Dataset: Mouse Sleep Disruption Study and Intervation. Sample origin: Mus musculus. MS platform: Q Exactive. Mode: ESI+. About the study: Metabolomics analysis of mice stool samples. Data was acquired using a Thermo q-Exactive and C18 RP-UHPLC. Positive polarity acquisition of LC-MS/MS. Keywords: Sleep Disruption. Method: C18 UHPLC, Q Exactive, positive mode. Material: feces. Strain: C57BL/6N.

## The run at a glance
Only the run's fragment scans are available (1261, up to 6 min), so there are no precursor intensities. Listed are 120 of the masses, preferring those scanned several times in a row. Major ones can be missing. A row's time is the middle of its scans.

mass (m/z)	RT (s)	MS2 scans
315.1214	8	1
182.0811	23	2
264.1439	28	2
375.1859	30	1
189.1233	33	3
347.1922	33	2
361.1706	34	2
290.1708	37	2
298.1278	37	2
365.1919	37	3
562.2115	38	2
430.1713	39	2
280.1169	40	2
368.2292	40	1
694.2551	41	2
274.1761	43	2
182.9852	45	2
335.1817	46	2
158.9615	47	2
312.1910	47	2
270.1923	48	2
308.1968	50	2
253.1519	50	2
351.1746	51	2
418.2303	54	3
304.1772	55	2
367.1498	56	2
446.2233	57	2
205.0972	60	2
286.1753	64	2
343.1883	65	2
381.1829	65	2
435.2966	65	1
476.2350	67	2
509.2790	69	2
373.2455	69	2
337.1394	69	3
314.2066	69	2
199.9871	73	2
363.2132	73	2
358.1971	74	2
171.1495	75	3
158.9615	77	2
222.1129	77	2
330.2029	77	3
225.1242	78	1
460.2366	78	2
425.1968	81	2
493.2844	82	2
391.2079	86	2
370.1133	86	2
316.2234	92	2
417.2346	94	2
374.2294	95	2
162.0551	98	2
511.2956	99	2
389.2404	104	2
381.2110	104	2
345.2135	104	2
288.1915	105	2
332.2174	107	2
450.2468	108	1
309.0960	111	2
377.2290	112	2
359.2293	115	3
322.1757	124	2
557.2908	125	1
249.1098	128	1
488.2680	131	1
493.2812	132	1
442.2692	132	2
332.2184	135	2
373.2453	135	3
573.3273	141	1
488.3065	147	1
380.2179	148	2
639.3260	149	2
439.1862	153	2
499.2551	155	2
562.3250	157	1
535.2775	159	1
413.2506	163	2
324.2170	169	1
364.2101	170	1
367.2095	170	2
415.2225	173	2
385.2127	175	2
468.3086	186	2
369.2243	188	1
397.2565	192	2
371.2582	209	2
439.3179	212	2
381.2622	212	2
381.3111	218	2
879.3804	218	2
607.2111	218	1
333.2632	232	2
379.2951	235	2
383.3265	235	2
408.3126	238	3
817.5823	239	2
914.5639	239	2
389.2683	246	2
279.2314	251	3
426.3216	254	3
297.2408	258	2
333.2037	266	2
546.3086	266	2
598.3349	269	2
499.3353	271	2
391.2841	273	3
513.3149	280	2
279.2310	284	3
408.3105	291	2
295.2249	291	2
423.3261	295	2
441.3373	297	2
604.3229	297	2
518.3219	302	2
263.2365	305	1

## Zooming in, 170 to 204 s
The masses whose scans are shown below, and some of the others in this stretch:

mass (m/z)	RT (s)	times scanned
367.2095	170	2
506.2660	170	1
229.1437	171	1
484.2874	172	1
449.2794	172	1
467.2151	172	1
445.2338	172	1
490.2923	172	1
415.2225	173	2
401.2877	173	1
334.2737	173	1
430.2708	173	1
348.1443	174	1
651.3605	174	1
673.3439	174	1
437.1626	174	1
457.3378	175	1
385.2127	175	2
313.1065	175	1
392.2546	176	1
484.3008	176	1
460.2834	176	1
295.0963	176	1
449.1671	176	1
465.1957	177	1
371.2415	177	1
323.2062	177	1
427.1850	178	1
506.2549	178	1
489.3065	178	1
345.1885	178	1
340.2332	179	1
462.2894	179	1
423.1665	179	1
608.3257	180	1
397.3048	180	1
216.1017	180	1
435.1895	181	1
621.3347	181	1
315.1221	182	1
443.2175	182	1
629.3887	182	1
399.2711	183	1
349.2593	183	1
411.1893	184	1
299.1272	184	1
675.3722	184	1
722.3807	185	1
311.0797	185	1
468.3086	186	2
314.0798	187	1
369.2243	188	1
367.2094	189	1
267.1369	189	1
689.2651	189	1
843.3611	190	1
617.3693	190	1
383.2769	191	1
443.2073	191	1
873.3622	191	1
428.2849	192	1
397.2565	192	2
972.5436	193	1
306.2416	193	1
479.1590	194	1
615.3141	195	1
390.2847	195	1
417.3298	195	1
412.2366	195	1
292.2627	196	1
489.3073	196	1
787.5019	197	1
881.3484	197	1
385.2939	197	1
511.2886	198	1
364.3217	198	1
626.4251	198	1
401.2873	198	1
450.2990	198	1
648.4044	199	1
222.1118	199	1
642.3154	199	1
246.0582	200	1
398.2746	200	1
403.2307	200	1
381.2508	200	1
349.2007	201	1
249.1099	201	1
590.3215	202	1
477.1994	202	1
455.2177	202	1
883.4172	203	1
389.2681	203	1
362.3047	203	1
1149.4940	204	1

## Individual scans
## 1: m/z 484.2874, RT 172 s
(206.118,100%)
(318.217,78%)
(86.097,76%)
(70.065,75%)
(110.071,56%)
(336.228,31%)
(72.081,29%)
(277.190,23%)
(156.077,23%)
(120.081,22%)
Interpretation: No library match. No confident formula. Low-mass fragments fit 86.097 C5H12N+, 72.081 C4H10N+, 70.065 C4H8N+. Commonly read as 86.097 (leucine or isoleucine immonium), 70.065 (proline immonium), though other structures fit.

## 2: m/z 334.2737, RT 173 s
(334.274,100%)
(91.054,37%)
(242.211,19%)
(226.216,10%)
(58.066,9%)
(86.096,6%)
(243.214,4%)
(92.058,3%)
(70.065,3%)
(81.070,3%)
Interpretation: Ion C21H36NO2+, likely [M]+ of C21H36NO2; structure open. Estimated probability 0.90.
Ranked candidates for C21H36NO2 [M]+: C[N+](C)(CCCCCCCCCCCC(=O)O)Cc1ccccc1 (in silico): 22% | none of these: 78%
Peaks: 334.274 = C21H36NO2+ precursor | 242.211 = C14H28NO2+ (loss of C7H8) | 226.216 = C14H28NO+ (loss of C7H8O) | 91.054 = C7H7+ | 86.096 = C5H12N+ | 81.070 = C6H9+ | 70.065 = C4H8N+ | 58.066 = C3H8N+

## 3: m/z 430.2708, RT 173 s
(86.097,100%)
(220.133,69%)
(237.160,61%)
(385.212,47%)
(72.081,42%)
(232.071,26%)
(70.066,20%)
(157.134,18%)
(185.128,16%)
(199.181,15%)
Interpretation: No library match. No confident formula. Losses from the precursor: C2H7N to 385.212. Low-mass fragments fit 86.097 C5H12N+, 72.081 C4H10N+, 70.066 C4H8N+. Commonly read as 86.097 (leucine or isoleucine immonium), 70.066 (proline immonium), though other structures fit.

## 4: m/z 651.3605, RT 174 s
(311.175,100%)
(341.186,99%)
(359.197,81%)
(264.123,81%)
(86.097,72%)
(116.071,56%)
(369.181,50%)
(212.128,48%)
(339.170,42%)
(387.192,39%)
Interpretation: Ion formula probably C32H51N4O10+. Estimated probability 0.64.
Peaks: 387.192 = C21H27N2O5+ | 369.181 = C21H25N2O4+ | 359.197 = C20H27N2O4+ | 341.186 = C20H25N2O3+ | 339.170 = C20H23N2O3+ | 311.175 = C19H23N2O2+ | 264.123 = C14H18NO4+ | 212.128 = C11H18NO3+ | 116.071 = C5H10NO2+ | 86.097 = C5H12N+

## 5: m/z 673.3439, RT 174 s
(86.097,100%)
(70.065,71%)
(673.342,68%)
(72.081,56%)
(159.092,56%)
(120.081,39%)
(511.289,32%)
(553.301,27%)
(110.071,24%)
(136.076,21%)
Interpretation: Ion formula probably C32H50N4NaO10+. Estimated probability 0.71.
Peaks: 673.342 = C32H50N4NaO10+ precursor | 511.289 = C26H40N4NaO5+ (loss of C6H10O5) | 159.092 = C10H11N2+ | 136.076 = C8H10NO+ | 110.071 = C5H8N3+ | 86.097 = C5H12N+ | 72.081 = C4H10N+ | 70.065 = C4H8N+

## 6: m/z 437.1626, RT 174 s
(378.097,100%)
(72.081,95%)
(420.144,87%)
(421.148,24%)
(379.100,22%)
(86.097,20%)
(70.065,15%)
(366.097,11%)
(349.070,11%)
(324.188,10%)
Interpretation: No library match. No confident formula. Low-mass fragments fit 86.097 C5H12N+, 72.081 C4H10N+, 70.065 C4H8N+. Commonly read as 86.097 (leucine or isoleucine immonium), 70.065 (proline immonium), though other structures fit.

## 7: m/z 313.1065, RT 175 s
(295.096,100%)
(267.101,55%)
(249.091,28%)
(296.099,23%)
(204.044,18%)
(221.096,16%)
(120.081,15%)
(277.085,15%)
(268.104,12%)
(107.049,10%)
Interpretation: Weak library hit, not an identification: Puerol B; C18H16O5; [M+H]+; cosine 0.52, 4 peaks. Tentative formulas, best first: C10H21N2O7S+ 0.17. Losses from the precursor: H2O to 295.096, 2 H2O to 277.085, CH2O2 to 267.101, CH2O2 + H2O to 249.091.

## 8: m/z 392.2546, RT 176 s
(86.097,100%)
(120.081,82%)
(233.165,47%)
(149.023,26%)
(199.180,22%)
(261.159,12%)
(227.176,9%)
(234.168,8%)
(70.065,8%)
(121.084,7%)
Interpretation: Ion C21H34N3O4+, likely [M+H]+ of C21H33N3O4; structure open. Estimated probability 0.98.
Ranked candidates for C21H33N3O4 [M+H]+: Ile-Phe-Ile, CCC(C)C(N)C(=O)NC(Cc1ccccc1)C(=O)NC(C(=O)O)C(C)CC: 9% | Leu-Phe-Ile, CCC(C)C(NC(=O)C(Cc1ccccc1)NC(=O)C(N)CC(C)C)C(=O)O: 7% | Leu-Phe-Leu, CC(C)CC(N)C(=O)NC(Cc1ccccc1)C(=O)NC(CC(C)C)C(=O)O: 5% | Ile-Phe-Leu, CCC(C)C(N)C(=O)NC(Cc1ccccc1)C(=O)NC(CC(C)C)C(=O)O: 3% | none of these: 76%
Peaks: 261.159 = C15H21N2O2+ (loss of C6H13NO2) | 233.165 = C14H21N2O+ (loss of C7H13NO3) | 227.176 = C12H23N2O2+ (loss of C9H11NO2) | 199.180 = C11H23N2O+ (loss of C10H11NO3) | 149.023 = C8H5O3+ | 86.097 = C5H12N+ | 70.065 = C4H8N+

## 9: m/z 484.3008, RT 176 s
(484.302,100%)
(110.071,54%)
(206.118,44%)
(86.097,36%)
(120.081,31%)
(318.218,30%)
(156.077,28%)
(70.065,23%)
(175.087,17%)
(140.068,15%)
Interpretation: Ion formula probably C24H42N3O7+. This scan alone may not settle the call. Estimated probability 0.68.
Peaks: 484.302 = C24H42N3O7+ precursor | 318.218 = C18H28N3O2+ (loss of C6H14O5) | 206.118 = C12H16NO2+ | 175.087 = C10H11N2O+ | 156.077 = C6H10N3O2+ | 110.071 = C5H8N3+ | 86.097 = C5H12N+ | 70.065 = C4H8N+

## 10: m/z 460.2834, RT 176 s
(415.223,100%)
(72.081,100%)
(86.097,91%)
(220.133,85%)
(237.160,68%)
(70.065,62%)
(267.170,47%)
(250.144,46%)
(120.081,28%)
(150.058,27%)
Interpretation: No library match. No confident formula. Low-mass fragments fit 86.097 C5H12N+, 72.081 C4H10N+, 70.065 C4H8N+. Commonly read as 86.097 (leucine or isoleucine immonium), 70.065 (proline immonium), though other structures fit.

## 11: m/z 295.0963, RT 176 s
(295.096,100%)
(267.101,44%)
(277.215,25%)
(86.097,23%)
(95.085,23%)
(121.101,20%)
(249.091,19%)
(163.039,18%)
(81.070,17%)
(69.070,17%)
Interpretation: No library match. No confident formula. Losses from the precursor: CO to 267.101, CH2O2 to 249.091. Low-mass fragments fit 121.101 C9H13+, 95.085 C7H11+, 86.097 C5H12N+, 81.070 C6H9+, 69.070 C5H9+. Commonly read as 86.097 (leucine or isoleucine immonium), though other structures fit.

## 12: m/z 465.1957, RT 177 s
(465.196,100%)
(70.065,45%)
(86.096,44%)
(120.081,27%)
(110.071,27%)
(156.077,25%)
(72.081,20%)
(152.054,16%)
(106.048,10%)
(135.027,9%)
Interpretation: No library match. Tentative formulas, best first: C25H29N4O3S+ 0.14. Low-mass fragments fit 86.096 C5H12N+, 72.081 C4H10N+, 70.065 C4H8N+. Commonly read as 86.096 (leucine or isoleucine immonium), 70.065 (proline immonium), though other structures fit.

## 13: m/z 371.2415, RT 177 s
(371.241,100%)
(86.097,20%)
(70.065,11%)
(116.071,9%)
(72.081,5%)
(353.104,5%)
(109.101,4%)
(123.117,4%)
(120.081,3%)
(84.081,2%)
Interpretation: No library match. No confident formula. Low-mass fragments fit 123.117 C9H15+, 116.071 C5H10NO2+, 109.101 C8H13+, 86.097 C5H12N+, 84.081 C5H10N+, 72.081 C4H10N+, 70.065 C4H8N+. Commonly read as 86.097 (leucine or isoleucine immonium), 70.065 (proline immonium), though other structures fit.

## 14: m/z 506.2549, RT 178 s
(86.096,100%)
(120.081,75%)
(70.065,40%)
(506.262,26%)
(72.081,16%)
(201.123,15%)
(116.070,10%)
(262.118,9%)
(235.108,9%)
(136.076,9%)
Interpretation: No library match. No confident formula. Low-mass fragments fit 116.070 C5H10NO2+, 86.096 C5H12N+, 72.081 C4H10N+, 70.065 C4H8N+. Commonly read as 86.096 (leucine or isoleucine immonium), 70.065 (proline immonium), though other structures fit.

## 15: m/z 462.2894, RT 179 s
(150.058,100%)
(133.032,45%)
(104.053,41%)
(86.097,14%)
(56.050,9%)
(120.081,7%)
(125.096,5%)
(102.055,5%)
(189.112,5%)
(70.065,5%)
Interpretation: Ion formula probably C23H44NO6S+. Estimated probability 0.72.
Peaks: 189.112 = C9H17O4+ | 150.058 = C5H12NO2S+ | 133.032 = C5H9O2S+ | 125.096 = C8H13O+ | 104.053 = C4H10NS+ | 102.055 = C4H8NO2+ | 86.097 = C5H12N+ | 70.065 = C4H8N+ | 56.050 = C3H6N+

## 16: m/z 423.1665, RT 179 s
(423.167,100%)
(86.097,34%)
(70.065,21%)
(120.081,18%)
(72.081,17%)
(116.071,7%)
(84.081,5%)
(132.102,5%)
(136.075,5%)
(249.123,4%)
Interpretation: Ion formula probably C22H28KN2O4+. Another ion of the same compound would help confirm this. Estimated probability 0.53.
Peaks: 423.167 = C22H28KN2O4+ precursor | 249.123 = C13H17N2O3+ (loss of C9H11KO) | 136.075 = C8H10NO+ | 132.102 = C6H14NO2+ | 116.071 = C5H10NO2+ | 86.097 = C5H12N+ | 84.081 = C5H10N+ | 72.081 = C4H10N+ | 70.065 = C4H8N+

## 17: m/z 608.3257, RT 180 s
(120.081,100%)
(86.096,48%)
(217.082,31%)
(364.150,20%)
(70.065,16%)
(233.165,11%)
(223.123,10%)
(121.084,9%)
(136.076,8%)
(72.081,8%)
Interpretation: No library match. No confident formula. Low-mass fragments fit 86.096 C5H12N+, 72.081 C4H10N+, 70.065 C4H8N+. Commonly read as 86.096 (leucine or isoleucine immonium), 70.065 (proline immonium), though other structures fit.

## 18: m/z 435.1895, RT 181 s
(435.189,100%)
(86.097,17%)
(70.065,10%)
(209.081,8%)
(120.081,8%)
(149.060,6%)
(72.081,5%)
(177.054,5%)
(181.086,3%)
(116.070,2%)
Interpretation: Ion C23H28N2NaO5+, likely [M+Na]+ of C23H28N2O5; structure open. Estimated probability 0.89. Class: Cinnamic acids and derivatives. Another ion of the same compound would help confirm this.
Peaks: 435.189 = C23H28N2NaO5+ precursor | 209.081 = C11H13O4+ | 181.086 = C10H13O3+ | 177.054 = C10H9O3+ | 149.060 = C9H9O2+ | 116.070 = C5H10NO2+ | 86.097 = C5H12N+ | 72.081 = C4H10N+ | 70.065 = C4H8N+

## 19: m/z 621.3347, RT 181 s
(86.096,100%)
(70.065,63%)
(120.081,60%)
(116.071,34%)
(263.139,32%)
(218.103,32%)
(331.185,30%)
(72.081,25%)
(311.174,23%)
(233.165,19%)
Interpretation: Ion C31H46N6NaO6+, likely [M+Na]+ of C31H46N6O6; structure open. Another ion of the same compound would help confirm this. Estimated probability 0.78.
Peaks: 233.165 = C14H21N2O+ | 116.071 = C5H10NO2+ | 86.096 = C5H12N+ | 72.081 = C4H10N+ | 70.065 = C4H8N+

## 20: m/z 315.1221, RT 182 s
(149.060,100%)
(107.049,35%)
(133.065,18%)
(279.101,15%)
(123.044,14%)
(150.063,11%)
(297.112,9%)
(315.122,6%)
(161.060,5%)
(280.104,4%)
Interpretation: Ion C18H19O5+, likely [M+H]+ of C18H18O5; structure open. Estimated probability 0.99. Class: Furanoid lignans.
Ranked candidates for C18H18O5 [M+H]+: 4-Hydroxyenterolactone, O=C1OCC(Cc2cccc(O)c2)C1Cc1ccc(O)c(O)c1: 23% | 4'-Hydroxyenterolactone, O=C1OCC(Cc2ccc(O)c(O)c2)C1Cc1cccc(O)c1: 20% | 5-Hydroxyenterolactone, O=C1OCC(Cc2cccc(O)c2)C1Cc1cc(O)cc(O)c1: 6% | 2'-Hydroxyenterolactone, O=C1OCC(Cc2cccc(O)c2O)C1Cc1cccc(O)c1: 5% | none of these: 46%
Peaks: 315.122 = C18H19O5+ precursor | 297.112 = C18H17O4+ (loss of H2O) | 279.101 = C18H15O3+ (loss of 2 H2O) | 161.060 = C10H9O2+ (loss of C8H10O3) | 149.060 = C9H9O2+ (loss of C9H10O3) | 133.065 = C9H9O+ (loss of C9H10O4) | 123.044 = C7H7O2+ (loss of C11H12O3) | 107.049 = C7H7O+

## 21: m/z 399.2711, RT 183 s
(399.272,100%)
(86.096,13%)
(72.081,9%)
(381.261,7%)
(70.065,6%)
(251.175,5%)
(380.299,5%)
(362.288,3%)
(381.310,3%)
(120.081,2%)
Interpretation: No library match. No confident formula. Losses from the precursor: H2O to 381.261. Low-mass fragments fit 86.096 C5H12N+, 72.081 C4H10N+, 70.065 C4H8N+. Commonly read as 86.096 (leucine or isoleucine immonium), 70.065 (proline immonium), though other structures fit.

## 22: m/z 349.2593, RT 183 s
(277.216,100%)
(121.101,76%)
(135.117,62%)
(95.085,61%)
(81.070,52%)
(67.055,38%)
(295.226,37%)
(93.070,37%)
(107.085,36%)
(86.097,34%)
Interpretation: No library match. Tentative formulas, best first: C19H33N4O2+ 0.13. Low-mass fragments fit 135.117 C10H15+, 121.101 C9H13+, 107.085 C8H11+, 95.085 C7H11+, 93.070 C7H9+, 86.097 C5H12N+, 81.070 C6H9+, 67.055 C5H7+. Commonly read as 86.097 (leucine or isoleucine immonium), though other structures fit.

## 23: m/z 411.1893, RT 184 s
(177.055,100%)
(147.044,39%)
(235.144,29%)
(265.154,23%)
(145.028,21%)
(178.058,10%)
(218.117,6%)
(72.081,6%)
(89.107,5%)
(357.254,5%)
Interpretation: Likely COc1cc(C=CC(=O)NCCCCNC(=O)C=Cc2ccc(O)cc2)ccc1O (C23H26N2O5, [M+H]+). Estimated probability 0.71. Class: Cinnamic acids and derivatives.
Ranked candidates for C23H26N2O5 [M+H]+: COc1cc(C=CC(=O)NCCCCNC(=O)C=Cc2ccc(O)cc2)ccc1O: 71% | Coumaroyl feruloylputrescine, COc1cc(C=CC(=O)N(CCCCN)C(=O)C=Cc2ccc(O)cc2)ccc1O: 4% | none of these: 25%
Peaks: 265.154 = C14H21N2O3+ (loss of C9H6O2) | 235.144 = C13H19N2O2+ from *NCCCCNC(=O)C=Cc1ccc(O)cc1 | 218.117 = C13H16NO2+ from *CCCCNC(=O)C=Cc1ccc(O)cc1 | 177.055 = C10H9O3+ feruloyl acylium | 147.044 = C9H7O2+ coumaroyl acylium | 145.028 = C9H5O2+ | 89.107 = C4H13N2+ | 72.081 = C4H10N+

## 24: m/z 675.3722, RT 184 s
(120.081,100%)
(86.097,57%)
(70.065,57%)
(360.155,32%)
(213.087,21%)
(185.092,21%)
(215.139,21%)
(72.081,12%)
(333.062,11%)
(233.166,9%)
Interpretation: Ion C33H51N6O9+, likely [M+H]+ of C33H50N6O9; structure open. This scan alone may not settle the call. Estimated probability 0.87.
Peaks: 360.155 = C18H22N3O5+ | 233.166 = C14H21N2O+ | 215.139 = C10H19N2O3+ | 213.087 = C9H13N2O4+ | 185.092 = C8H13N2O3+ | 86.097 = C5H12N+ | 72.081 = C4H10N+ | 70.065 = C4H8N+

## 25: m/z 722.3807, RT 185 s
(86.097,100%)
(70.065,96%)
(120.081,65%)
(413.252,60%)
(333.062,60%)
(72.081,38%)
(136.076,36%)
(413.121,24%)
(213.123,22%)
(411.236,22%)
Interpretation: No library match. No confident formula. Low-mass fragments fit 86.097 C5H12N+, 72.081 C4H10N+, 70.065 C4H8N+. Commonly read as 86.097 (leucine or isoleucine immonium), 70.065 (proline immonium), though other structures fit.

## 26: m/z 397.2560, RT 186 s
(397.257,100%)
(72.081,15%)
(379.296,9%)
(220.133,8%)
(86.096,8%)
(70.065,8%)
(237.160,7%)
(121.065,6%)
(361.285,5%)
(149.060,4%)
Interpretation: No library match. No confident formula. Low-mass fragments fit 86.096 C5H12N+, 72.081 C4H10N+, 70.065 C4H8N+. Commonly read as 86.096 (leucine or isoleucine immonium), 70.065 (proline immonium), though other structures fit.

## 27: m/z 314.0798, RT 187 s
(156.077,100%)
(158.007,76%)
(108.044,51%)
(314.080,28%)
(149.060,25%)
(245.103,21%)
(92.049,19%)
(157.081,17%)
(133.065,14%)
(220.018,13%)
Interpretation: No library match. Tentative formulas, best first: C12H16N3O5S+ 0.53. Top candidate: [M+H]+ of C12H15N3O5S. If C12H16N3O5S+: fragment formulas: 220.018 C9H6N3O2S+, 156.077 C6H10N3O2+, 149.060 C9H9O2+, 133.065 C9H9O+, 108.044 C6H6NO+, 92.049 C6H6N+.

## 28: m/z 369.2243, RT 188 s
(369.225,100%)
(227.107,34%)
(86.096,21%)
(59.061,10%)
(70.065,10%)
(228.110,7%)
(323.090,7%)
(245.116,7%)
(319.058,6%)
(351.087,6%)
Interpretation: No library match. No confident formula. Low-mass fragments fit 86.096 C5H12N+, 70.065 C4H8N+, 59.061 C2H7N2+. Commonly read as 86.096 (leucine or isoleucine immonium), 70.065 (proline immonium), though other structures fit.

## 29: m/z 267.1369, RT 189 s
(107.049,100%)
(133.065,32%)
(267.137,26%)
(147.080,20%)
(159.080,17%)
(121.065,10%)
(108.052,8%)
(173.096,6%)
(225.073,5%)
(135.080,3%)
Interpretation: Ion C18H19O2+, likely [M+H]+ of C18H18O2; structure open. Estimated probability 0.79.
Ranked candidates for C18H18O2 [M+H]+: 4b,5,6,10b,11,12-hexahydrochrysene-2,8-diol, Oc1ccc2c(c1)CCC1c3ccc(O)cc3CCC21: 8% | Oc1ccc2c(c1)CCC1(C2)Cc2ccc(O)cc2C1: 5% | Oc1ccc2c(c1)CC1(CC2)Cc2ccc(O)cc2C1: 4% | none of these: 83%
Peaks: 267.137 = C18H19O2+ precursor | 173.096 = C12H13O+ (loss of C6H6O) | 159.080 = C11H11O+ (loss of C7H8O) | 147.080 = C10H11O+ (loss of C8H8O) | 133.065 = C9H9O+ (loss of C9H10O) | 121.065 = C8H9O+ (loss of C10H10O) | 107.049 = C7H7O+ (loss of C11H12O)

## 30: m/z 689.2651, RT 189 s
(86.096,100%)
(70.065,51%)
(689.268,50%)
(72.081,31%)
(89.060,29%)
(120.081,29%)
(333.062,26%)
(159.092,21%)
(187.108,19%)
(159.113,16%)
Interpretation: Ion formula probably C35H42N2NaO11+. Another ion of the same compound would help confirm this. Estimated probability 0.56.
Peaks: 689.268 = C35H42N2NaO11+ precursor | 187.108 = C8H15N2O3+ | 159.113 = C7H15N2O2+ | 159.092 = C10H11N2+ | 89.060 = C4H9O2+ | 86.096 = C5H12N+ | 72.081 = C4H10N+ | 70.065 = C4H8N+

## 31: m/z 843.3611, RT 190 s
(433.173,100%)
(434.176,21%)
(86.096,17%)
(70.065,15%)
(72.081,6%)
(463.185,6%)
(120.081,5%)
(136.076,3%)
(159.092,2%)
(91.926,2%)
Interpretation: Ion formula probably C46H52N4NaO10+. Another ion of the same compound would help confirm this. Estimated probability 0.57.
Peaks: 86.096 = C5H12N+ | 72.081 = C4H10N+ | 70.065 = C4H8N+

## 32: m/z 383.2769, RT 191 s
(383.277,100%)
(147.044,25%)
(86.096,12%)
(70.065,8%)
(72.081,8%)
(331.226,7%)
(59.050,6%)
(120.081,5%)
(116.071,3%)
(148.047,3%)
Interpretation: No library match. No confident formula. Low-mass fragments fit 116.071 C5H10NO2+, 86.096 C5H12N+, 72.081 C4H10N+, 70.065 C4H8N+, 59.050 C3H7O+. Commonly read as 86.096 (leucine or isoleucine immonium), 70.065 (proline immonium), though other structures fit.

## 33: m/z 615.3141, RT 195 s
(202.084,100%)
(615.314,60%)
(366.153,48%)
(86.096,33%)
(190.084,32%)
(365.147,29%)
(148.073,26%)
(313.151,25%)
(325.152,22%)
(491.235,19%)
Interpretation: [M+Na]+ of C33H44N4O6; best candidate, uncertain: Urobilinogen, CCC1=C(C)C(Cc2[nH]c(Cc3[nH]c(CC4NC(=O)C(C)=C4CC)c(C)c3CCC(=O)O)c(CCC(=O)O)c2C)NC1=O. Estimated probability 0.63. Class: Tetrapyrroles and derivatives.
Ranked candidates for C33H44N4O6 [M+Na]+: Urobilinogen, CCC1=C(C)C(Cc2[nH]c(Cc3[nH]c(CC4NC(=O)C(C)=C4CC)c(C)c3CCC(=O)O)c(CCC(=O)O)c2C)NC1=O: 63% | CCC1=C(C)C(Cc2[nH]c(Cc3[nH]c(CC4NC(=O)C(CC)=C4C)c(C)c3CCC(=O)O)c(CCC(=O)O)c2C)NC1=O: 4% | none of these: 33%
Peaks: 615.314 = C33H44N4NaO6+ precursor | 491.235 = C32H31N2O3+ | 202.084 = C10H13NNaO2+ | 190.084 = C9H13NNaO2+ | 148.073 = C7H11NNaO+ | 86.096 = C5H12N+

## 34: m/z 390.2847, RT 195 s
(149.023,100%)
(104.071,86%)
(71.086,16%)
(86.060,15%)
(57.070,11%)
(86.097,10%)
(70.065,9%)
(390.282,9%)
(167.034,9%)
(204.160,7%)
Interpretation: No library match. No confident formula. Low-mass fragments fit 104.071 C4H10NO2+, 86.097 C5H12N+, 86.060 C4H8NO+, 71.086 C5H11+, 70.065 C4H8N+, 57.070 C4H9+.

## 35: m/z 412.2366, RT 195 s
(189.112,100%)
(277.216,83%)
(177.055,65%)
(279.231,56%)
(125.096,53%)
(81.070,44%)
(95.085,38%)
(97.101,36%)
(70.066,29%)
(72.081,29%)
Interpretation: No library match. No confident formula. Low-mass fragments fit 97.101 C7H13+, 95.085 C7H11+, 81.070 C6H9+, 72.081 C4H10N+, 70.066 C4H8N+. Commonly read as 70.066 (proline immonium), though other structures fit.

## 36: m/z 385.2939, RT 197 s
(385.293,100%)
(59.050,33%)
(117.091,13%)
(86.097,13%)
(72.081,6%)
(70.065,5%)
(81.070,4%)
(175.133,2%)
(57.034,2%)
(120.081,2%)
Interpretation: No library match. No confident formula. Low-mass fragments fit 86.097 C5H12N+, 81.070 C6H9+, 72.081 C4H10N+, 70.065 C4H8N+, 59.050 C3H7O+, 57.034 C3H5O+. Commonly read as 86.097 (leucine or isoleucine immonium), 70.065 (proline immonium), though other structures fit.

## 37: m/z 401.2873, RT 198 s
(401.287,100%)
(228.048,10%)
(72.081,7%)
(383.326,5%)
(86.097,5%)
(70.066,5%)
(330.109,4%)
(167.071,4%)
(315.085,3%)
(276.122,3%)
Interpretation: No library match. No confident formula. Low-mass fragments fit 86.097 C5H12N+, 72.081 C4H10N+, 70.066 C4H8N+. Commonly read as 86.097 (leucine or isoleucine immonium), 70.066 (proline immonium), though other structures fit.

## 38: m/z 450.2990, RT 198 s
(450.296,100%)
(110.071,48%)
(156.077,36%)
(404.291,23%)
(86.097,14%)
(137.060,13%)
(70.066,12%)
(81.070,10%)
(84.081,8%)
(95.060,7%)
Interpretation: Ion formula probably C24H40N3O5+. Estimated probability 0.58.
Peaks: 450.296 = C24H40N3O5+ precursor | 404.291 = C23H38N3O3+ (loss of CH2O2) | 156.077 = C6H10N3O2+ | 137.060 = C8H9O2+ | 110.071 = C5H8N3+ | 95.060 = C5H7N2+ | 86.097 = C5H12N+ | 84.081 = C5H10N+ | 81.070 = C6H9+ | 70.066 = C4H8N+

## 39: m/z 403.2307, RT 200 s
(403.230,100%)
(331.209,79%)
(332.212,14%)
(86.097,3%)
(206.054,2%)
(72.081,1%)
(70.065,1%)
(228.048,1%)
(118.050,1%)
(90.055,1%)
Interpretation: Ion C18H36NaO8+, likely [M+Na]+ of C18H36O8; structure open. Estimated probability 0.95. Class: Carboxylic acids and derivatives.
Peaks: 403.230 = C18H36NaO8+ precursor | 331.209 = C15H32NaO6+ (loss of C3H4O2)

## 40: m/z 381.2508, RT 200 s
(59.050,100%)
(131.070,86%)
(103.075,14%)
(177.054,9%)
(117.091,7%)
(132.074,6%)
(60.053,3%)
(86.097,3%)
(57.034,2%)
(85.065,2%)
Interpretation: Elutes with scan 39, and together they fit one molecule, C18H36O8, as [M+Na]+ there and [M+H]+ here. So this ion is probably C18H37O8+.
Ranked candidates for C18H36O8 [M+H]+: CC(O)COC(C)COC(C)COC(C)COC(C)COC(C)C(=O)O (in silico): 18% | CC(O)COC(C)COC(C)COC(C)C(=O)OC(C)COC(C)CO: 5% | CC(O)COC(C)COC(C)COC(C)COC(C)COCCC(=O)O: 3% | none of these: 74%
Peaks: 177.054 = C10H9O3+ | 131.070 = C6H11O3+ | 117.091 = C6H13O2+ | 103.075 = C5H11O2+ | 59.050 = C3H7O+

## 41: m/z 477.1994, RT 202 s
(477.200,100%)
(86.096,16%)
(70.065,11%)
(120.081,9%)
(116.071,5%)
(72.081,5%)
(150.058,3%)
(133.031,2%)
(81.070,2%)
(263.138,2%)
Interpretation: Ion C25H30N2NaO6+, likely [M+Na]+ of C25H30N2O6; structure open. Estimated probability 0.92. Class: Cinnamic acids and derivatives. Another ion of the same compound would help confirm this.
Peaks: 477.200 = C25H30N2NaO6+ precursor | 116.071 = C5H10NO2+ | 86.096 = C5H12N+ | 81.070 = C6H9+ | 72.081 = C4H10N+ | 70.065 = C4H8N+

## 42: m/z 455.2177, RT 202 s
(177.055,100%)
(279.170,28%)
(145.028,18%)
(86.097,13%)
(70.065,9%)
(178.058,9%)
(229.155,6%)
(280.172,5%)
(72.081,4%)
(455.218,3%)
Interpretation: Comes out with scan 41, and together they fit one molecule, C25H30N2O6, as [M+Na]+ there and [M+H]+ here. That would make the ion C25H31N2O6+.
Peaks: 455.218 = C25H31N2O6+ precursor | 279.170 = C15H23N2O3+ (loss of C10H8O3) | 177.055 = C10H9O3+ | 145.028 = C9H5O2+

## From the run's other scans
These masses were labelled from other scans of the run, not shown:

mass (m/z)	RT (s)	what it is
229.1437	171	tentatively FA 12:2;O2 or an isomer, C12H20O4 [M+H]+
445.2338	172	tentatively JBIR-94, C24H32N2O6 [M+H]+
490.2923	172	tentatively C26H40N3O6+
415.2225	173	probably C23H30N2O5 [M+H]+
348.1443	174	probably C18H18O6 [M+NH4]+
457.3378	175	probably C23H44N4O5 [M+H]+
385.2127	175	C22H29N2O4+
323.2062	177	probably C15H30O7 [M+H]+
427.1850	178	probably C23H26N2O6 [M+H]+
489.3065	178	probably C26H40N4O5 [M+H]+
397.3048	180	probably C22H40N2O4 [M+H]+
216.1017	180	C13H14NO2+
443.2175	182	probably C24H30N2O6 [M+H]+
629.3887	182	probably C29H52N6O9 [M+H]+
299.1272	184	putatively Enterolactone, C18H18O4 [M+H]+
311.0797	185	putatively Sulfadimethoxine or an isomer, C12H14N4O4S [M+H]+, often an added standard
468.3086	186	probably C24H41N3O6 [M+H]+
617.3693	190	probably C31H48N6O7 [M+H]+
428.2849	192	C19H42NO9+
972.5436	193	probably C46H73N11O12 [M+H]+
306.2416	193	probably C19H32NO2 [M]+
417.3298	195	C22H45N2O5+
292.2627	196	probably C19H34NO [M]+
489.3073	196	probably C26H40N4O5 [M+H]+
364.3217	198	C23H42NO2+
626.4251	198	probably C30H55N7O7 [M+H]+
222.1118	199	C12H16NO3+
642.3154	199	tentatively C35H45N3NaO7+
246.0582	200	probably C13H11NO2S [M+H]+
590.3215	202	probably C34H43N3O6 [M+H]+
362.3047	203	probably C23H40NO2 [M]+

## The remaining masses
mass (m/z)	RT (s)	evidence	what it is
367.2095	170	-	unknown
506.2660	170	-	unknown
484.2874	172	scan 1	unknown
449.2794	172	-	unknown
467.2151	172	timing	probably [M+Na]+ of the molecule that gives 445.2338 (tentatively JBIR-94)
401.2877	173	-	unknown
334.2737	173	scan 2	probably C21H36NO2 [M]+
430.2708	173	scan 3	unknown
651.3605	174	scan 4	tentatively C32H51N4O10+
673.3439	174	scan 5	tentatively C32H50N4NaO10+
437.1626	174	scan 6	unknown
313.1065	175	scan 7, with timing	probably [M+H-H2O]+ of the molecule that gives 348.1443 (C18H18O6)
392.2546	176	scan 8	probably C21H33N3O4 [M+H]+
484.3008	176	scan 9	tentatively C24H42N3O7+
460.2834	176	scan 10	unknown
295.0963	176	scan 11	unknown
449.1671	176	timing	probably [M+Na]+ of the molecule that gives 427.1850 (C23H26N2O6)
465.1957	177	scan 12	unknown
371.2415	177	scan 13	unknown
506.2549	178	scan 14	unknown
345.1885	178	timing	probably [M+Na]+ of the molecule that gives 323.2062 (C15H30O7)
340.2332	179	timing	probably [M+NH4]+ of the molecule that gives 323.2062 (C15H30O7)
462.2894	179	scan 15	tentatively C23H44NO6S+
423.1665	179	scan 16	tentatively C22H28KN2O4+
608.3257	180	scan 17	unknown
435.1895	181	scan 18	probably C23H28N2O5 [M+Na]+
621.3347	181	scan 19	probably C31H46N6O6 [M+Na]+
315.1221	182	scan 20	probably C18H18O5 [M+H]+
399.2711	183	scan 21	unknown
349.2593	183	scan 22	unknown
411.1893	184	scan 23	likely COc1cc(C=CC(=O)NCCCCNC(=O)C=Cc2ccc(O)cc2)ccc1O, C23H26N2O5 [M+H]+
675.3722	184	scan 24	probably C33H50N6O9 [M+H]+
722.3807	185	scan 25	unknown
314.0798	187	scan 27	unknown
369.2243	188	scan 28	unknown
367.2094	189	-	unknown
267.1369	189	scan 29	probably C18H18O2 [M+H]+
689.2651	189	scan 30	tentatively C35H42N2NaO11+
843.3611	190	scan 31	tentatively C46H52N4NaO10+
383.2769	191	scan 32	unknown
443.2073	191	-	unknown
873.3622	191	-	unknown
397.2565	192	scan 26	unknown
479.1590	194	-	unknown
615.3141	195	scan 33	tentatively Urobilinogen, C33H44N4O6 [M+Na]+
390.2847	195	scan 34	unknown
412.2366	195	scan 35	unknown
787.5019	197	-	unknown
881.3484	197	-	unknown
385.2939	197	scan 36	unknown
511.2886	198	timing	probably [M+Na]+ of the molecule that gives 489.3073 (C26H40N4O5)
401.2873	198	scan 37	unknown
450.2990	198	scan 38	tentatively C24H40N3O5+
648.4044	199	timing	probably [M+Na]+ of the molecule that gives 626.4251 (C30H55N7O7)
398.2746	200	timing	probably [M+NH4]+ of the molecule that gives 381.2508 (C18H36O8)
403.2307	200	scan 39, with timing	probably [M+Na]+ of the molecule that gives 381.2508 (C18H36O8)
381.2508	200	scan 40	probably C18H36O8 [M+H]+
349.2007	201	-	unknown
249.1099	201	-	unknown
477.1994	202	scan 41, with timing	probably [M+Na]+ of the molecule that gives 455.2177 (C25H30N2O6)
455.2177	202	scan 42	probably C25H30N2O6 [M+H]+
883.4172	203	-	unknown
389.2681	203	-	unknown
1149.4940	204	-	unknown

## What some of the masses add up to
- At 172 s, 2 masses probably come from one molecule, tentatively JBIR-94 (C24H32N2O6): 445.2338 [M+H]+ and 467.2151 [M+Na]+.
- At 174 s, 2 masses probably come from one molecule, C18H18O6: 348.1443 [M+NH4]+ and 313.1065 [M+H-H2O]+.
- At 177 s, 3 masses probably come from one molecule, C15H30O7: 323.2062 [M+H]+, 345.1885 [M+Na]+ and 340.2332 [M+NH4]+.
- At 178 s, 2 masses probably come from one molecule, C23H26N2O6: 427.1850 [M+H]+ and 449.1671 [M+Na]+.
- At 196 s, 2 masses probably come from one molecule, C26H40N4O5: 489.3073 [M+H]+ and 511.2886 [M+Na]+.
- At 198 s, 2 masses probably come from one molecule, C30H55N7O7: 626.4251 [M+H]+ and 648.4044 [M+Na]+.
- At 200 s, 3 masses probably come from one molecule, C18H36O8: 381.2508 [M+H]+, 403.2307 [M+Na]+ and 398.2746 [M+NH4]+.
- At 202 s, 2 masses probably come from one molecule, C25H30N2O6: 455.2177 [M+H]+ and 477.1994 [M+Na]+.